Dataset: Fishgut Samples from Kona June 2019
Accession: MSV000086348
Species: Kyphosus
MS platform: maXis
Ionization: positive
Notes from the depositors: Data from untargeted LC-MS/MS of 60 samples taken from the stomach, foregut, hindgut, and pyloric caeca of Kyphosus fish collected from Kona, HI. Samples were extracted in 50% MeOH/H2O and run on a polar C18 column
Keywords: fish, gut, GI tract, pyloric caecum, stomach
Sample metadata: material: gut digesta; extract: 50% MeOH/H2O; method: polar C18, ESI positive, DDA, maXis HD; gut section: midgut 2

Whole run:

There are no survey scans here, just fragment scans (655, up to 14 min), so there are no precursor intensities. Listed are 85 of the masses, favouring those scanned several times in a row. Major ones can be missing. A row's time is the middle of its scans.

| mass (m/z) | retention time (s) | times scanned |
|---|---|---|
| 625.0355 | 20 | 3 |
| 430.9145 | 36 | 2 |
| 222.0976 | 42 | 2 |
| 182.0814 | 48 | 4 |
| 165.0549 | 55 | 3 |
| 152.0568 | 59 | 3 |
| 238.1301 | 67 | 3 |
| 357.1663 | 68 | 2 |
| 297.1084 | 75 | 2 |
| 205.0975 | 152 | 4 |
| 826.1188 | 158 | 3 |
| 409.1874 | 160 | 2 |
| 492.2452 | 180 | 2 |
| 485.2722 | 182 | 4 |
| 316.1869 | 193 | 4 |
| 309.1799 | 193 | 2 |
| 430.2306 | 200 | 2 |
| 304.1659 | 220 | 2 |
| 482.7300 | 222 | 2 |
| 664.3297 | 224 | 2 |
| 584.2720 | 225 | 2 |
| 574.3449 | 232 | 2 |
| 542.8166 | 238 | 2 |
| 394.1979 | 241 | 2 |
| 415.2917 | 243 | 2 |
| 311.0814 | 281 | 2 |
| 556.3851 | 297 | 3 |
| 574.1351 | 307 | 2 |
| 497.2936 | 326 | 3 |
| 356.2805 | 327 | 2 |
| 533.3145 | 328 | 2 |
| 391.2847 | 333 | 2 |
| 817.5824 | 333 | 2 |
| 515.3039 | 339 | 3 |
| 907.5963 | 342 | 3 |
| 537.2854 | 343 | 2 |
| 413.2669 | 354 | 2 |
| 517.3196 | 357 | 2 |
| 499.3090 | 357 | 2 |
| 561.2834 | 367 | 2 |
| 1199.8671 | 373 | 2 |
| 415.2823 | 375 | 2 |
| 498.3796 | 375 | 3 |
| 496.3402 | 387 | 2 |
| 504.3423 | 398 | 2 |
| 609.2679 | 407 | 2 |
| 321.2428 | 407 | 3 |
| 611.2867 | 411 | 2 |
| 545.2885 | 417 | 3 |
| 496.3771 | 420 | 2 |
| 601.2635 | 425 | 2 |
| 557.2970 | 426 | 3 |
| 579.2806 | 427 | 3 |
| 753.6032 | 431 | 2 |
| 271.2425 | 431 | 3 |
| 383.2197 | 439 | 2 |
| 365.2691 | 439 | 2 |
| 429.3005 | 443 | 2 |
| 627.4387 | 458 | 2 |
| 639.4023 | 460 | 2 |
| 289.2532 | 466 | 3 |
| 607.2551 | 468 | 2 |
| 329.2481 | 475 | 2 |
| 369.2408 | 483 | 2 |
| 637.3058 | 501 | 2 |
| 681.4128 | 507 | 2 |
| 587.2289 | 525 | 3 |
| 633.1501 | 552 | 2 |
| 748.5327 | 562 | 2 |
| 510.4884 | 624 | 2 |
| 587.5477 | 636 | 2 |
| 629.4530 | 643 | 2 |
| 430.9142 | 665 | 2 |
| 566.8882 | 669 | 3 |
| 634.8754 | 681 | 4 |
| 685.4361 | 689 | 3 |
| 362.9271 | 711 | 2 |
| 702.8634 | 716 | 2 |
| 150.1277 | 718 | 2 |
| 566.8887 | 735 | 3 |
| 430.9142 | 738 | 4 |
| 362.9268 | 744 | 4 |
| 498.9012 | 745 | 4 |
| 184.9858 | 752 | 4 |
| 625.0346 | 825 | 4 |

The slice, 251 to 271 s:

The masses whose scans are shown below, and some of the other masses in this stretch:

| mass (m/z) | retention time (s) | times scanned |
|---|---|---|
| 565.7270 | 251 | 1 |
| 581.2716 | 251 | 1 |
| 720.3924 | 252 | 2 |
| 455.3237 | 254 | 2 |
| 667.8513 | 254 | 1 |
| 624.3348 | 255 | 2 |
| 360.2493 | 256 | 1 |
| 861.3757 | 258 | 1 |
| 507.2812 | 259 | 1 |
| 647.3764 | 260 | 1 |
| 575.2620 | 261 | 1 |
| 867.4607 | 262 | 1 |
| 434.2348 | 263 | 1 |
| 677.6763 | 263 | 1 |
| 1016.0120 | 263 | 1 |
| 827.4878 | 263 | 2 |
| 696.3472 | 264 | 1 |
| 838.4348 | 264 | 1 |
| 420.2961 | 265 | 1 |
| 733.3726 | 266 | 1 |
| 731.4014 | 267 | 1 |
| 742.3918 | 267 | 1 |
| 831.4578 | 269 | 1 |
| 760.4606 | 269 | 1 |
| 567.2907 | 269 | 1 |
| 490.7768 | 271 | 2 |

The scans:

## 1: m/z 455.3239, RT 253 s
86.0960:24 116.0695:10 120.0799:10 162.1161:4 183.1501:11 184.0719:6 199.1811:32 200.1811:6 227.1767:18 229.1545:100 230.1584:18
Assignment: Composition C23H43N4O5+; not identified further. Confidence 1.00.
Peak assignments:
- 86.0960: C5H12N+
- 183.1501: C10H19N2O+
- 184.0719: C7H10N3O3+
- 199.1811: C11H23N2O+
- 229.1545: C11H21N2O3+

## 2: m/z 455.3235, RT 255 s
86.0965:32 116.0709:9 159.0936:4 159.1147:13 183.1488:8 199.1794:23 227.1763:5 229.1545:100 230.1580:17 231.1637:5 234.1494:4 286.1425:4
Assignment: Likely formula C23H42N4O5 ([M+H]+, ion C23H43N4O5+). Confidence 0.97.
Peak assignments:
- 86.0965: C5H12N+
- 116.0709: C5H10NO2+
- 183.1488: C10H19N2O+
- 227.1763: C12H23N2O2+
- 229.1545: C11H21N2O3+
- 234.1494: C14H20NO2+

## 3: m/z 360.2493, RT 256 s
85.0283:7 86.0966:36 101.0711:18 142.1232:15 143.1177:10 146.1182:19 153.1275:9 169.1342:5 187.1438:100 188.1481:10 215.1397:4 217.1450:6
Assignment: Likely formula C17H33N3O5 ([M+H]+, ion C17H34N3O5+). Confidence 0.96.
Peak assignments:
- 85.0283: C4H5O2+
- 86.0966: C5H12N+
- 101.0711: C4H9N2O+
- 142.1232: C8H16NO+
- 143.1177: C7H15N2O+
- 146.1182: C7H16NO2+
- 153.1275: C10H17O+
- 169.1342: C9H17N2O+
- 187.1438: C9H19N2O2+
- 215.1397: C10H19N2O3+

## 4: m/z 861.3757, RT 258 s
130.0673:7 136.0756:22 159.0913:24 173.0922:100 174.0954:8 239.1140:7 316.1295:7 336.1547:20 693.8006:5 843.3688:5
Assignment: Small ions: 173.0922 C7H13N2O3+, 159.0913 C10H11N2+, 136.0756 C8H10NO+. Often a marker: 159.0913 (tryptophan immonium), 136.0756 (tyrosine immonium); isomers are possible.

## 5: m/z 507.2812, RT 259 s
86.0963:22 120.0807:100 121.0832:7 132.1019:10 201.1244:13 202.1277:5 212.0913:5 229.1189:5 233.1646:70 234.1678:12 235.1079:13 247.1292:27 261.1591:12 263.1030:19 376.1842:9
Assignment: Likely formula C25H38N4O7 ([M+H]+, ion C25H39N4O7+). Confidence 0.99.
Peak assignments:
- 86.0963: C5H12N+
- 120.0807: C8H10N+
- 132.1019: C6H14NO2+
- 201.1244: C9H17N2O3+
- 212.0913: C10H14NO4+
- 229.1189: C10H17N2O4+
- 233.1646: C14H21N2O+
- 235.1079: C12H15N2O3+
- 247.1292: C10H19N2O5+
- 261.1591: C15H21N2O2+
- 263.1030: C13H15N2O4+

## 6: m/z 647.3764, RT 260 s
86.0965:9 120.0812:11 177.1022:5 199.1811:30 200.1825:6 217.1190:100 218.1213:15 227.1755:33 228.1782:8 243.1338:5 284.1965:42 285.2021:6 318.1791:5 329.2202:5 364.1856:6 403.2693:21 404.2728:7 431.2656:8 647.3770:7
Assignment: Small ions: 120.0812 C8H10N+, 86.0965 C5H12N+.

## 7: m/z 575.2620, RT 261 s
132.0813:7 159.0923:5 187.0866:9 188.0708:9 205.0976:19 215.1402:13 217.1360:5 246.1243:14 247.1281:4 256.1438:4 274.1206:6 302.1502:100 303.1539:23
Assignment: Composition C30H35N6O6+; not identified further. Confidence 0.98. Class: Polypeptides.
Peak assignments:
- 132.0813: C9H10N+
- 159.0923: C10H11N2+
- 187.0866: C11H11N2O+
- 188.0708: C11H10NO2+
- 205.0976: C11H13N2O2+
- 246.1243: C13H16N3O2+
- 256.1438: C15H18N3O+
- 302.1502: C16H20N3O3+

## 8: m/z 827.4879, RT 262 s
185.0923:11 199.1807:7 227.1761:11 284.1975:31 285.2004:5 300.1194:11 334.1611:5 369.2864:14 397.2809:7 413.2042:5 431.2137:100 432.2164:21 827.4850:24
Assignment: Ion formula probably C38H67N8O12+. Confidence 0.69.
Peak assignments:
- 185.0923: C8H13N2O3+
- 199.1807: C11H23N2O+
- 227.1761: C12H23N2O2+
- 284.1975: C14H26N3O3+
- 300.1194: C12H18N3O6+
- 334.1611: C13H24N3O7+
- 369.2864: C19H37N4O3+
- 827.4850: C38H67N8O12+ precursor

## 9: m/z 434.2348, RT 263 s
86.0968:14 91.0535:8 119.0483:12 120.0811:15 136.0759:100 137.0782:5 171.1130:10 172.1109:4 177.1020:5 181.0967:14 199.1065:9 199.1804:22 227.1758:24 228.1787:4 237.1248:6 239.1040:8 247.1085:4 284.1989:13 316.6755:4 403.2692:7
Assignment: Small ions: 171.1130 C8H15N2O2+, 136.0759 C8H10NO+, 120.0811 C8H10N+, 86.0968 C5H12N+. Often a marker: 136.0759 (tyrosine immonium), 120.0811 (phenylalanine immonium); isomers are possible.

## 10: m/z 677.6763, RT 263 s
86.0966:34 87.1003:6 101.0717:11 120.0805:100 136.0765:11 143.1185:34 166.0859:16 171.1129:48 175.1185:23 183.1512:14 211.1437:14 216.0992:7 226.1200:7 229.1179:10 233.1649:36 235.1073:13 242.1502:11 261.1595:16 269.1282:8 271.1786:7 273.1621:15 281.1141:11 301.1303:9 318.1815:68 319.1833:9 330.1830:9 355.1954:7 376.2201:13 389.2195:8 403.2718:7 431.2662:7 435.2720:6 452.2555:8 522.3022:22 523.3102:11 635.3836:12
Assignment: Small ions: 171.1129 C8H15N2O2+, 143.1185 C7H15N2O+, 120.0805 C8H10N+, 101.0717 C4H9N2O+, 86.0966 C5H12N+. Often a marker: 120.0805 (phenylalanine immonium), 86.0966 (leucine or isoleucine immonium); isomers are possible.

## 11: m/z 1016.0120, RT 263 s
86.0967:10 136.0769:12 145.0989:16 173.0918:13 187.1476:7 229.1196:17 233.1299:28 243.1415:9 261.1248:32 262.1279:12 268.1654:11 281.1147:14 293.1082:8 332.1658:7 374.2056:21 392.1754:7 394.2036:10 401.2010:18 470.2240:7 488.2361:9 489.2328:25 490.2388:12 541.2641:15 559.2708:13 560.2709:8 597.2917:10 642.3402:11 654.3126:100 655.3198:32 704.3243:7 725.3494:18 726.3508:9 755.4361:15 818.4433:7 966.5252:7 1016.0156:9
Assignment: Small ions: 173.0918 C7H13N2O3+, 86.0967 C5H12N+.

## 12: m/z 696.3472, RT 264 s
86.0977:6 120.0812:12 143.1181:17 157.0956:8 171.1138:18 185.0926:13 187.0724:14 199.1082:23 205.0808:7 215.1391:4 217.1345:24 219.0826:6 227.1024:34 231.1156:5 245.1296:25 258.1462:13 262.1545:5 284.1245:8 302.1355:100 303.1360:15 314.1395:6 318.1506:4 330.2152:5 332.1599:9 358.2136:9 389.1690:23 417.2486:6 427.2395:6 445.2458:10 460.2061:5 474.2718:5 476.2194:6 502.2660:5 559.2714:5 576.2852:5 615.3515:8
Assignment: Small ions: 143.1181 C7H15N2O+, 120.0812 C8H10N+.

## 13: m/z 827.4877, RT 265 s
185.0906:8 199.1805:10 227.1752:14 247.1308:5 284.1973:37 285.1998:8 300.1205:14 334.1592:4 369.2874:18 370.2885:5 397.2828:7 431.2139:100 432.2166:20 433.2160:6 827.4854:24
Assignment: Ion formula probably C38H67N8O12+. Confidence 0.69.
Peak assignments:
- 199.1805: C11H23N2O+
- 227.1752: C12H23N2O2+
- 247.1308: C11H15N6O+
- 284.1973: C14H26N3O3+
- 334.1592: C25H20N+
- 369.2874: C19H37N4O3+
- 827.4854: C38H67N8O12+ precursor

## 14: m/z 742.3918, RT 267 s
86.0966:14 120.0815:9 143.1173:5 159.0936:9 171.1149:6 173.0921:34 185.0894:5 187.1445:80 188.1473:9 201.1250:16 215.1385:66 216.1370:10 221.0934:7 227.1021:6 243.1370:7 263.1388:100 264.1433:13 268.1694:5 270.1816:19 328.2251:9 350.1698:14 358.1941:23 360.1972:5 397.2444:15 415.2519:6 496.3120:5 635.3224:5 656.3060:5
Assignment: Small ions: 173.0921 C7H13N2O3+, 120.0815 C8H10N+, 86.0966 C5H12N+.

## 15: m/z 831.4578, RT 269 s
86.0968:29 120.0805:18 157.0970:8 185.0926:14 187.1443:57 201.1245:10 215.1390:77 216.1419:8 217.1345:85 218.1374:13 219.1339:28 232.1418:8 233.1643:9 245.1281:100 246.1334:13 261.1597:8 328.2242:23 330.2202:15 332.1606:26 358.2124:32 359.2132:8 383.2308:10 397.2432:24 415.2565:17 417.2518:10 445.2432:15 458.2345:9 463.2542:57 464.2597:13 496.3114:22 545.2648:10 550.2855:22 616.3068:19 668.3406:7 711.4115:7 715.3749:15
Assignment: Small ions: 157.0970 C7H13N2O2+, 120.0805 C8H10N+, 86.0968 C5H12N+. Often a marker: 120.0805 (phenylalanine immonium), 86.0968 (leucine or isoleucine immonium); isomers are possible.

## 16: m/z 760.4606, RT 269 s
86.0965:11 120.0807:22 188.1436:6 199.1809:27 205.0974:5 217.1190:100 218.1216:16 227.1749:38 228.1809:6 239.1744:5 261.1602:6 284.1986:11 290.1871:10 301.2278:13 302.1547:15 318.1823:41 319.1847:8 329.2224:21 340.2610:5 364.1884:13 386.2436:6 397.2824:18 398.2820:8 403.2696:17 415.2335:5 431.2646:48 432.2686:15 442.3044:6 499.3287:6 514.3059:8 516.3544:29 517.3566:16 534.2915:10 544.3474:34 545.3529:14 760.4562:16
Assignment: Small ions: 120.0807 C8H10N+, 86.0965 C5H12N+. Often a marker: 120.0807 (phenylalanine immonium); isomers are possible.

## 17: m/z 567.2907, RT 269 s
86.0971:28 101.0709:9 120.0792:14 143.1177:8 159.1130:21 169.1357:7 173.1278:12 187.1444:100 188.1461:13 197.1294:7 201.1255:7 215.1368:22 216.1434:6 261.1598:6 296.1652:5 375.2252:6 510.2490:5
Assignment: Small ions: 159.1130 C7H15N2O2+, 101.0709 C4H9N2O+, 86.0971 C5H12N+. Often a marker: 86.0971 (leucine or isoleucine immonium); isomers are possible.

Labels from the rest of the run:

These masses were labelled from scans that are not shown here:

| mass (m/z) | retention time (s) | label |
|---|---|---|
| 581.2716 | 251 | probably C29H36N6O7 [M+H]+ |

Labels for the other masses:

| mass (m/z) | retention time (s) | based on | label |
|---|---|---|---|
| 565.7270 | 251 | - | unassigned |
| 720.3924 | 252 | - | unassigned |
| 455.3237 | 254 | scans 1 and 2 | probably C23H42N4O5 [M+H]+ |
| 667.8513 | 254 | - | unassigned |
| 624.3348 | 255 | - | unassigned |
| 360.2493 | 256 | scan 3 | probably C17H33N3O5 [M+H]+ |
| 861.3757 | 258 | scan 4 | unassigned |
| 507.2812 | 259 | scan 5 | probably C25H38N4O7 [M+H]+ |
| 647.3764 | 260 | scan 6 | unassigned |
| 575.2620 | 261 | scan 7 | C30H35N6O6+ |
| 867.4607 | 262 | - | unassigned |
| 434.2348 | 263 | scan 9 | unassigned |
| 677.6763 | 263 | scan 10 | unassigned |
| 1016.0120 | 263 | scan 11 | unassigned |
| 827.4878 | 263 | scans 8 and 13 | tentatively C38H67N8O12+ |
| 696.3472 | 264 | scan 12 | unassigned |
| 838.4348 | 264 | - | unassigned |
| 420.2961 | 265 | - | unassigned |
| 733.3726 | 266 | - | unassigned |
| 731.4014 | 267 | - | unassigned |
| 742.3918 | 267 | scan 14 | unassigned |
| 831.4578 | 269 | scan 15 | unassigned |
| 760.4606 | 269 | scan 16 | unassigned |
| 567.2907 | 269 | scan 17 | unassigned |
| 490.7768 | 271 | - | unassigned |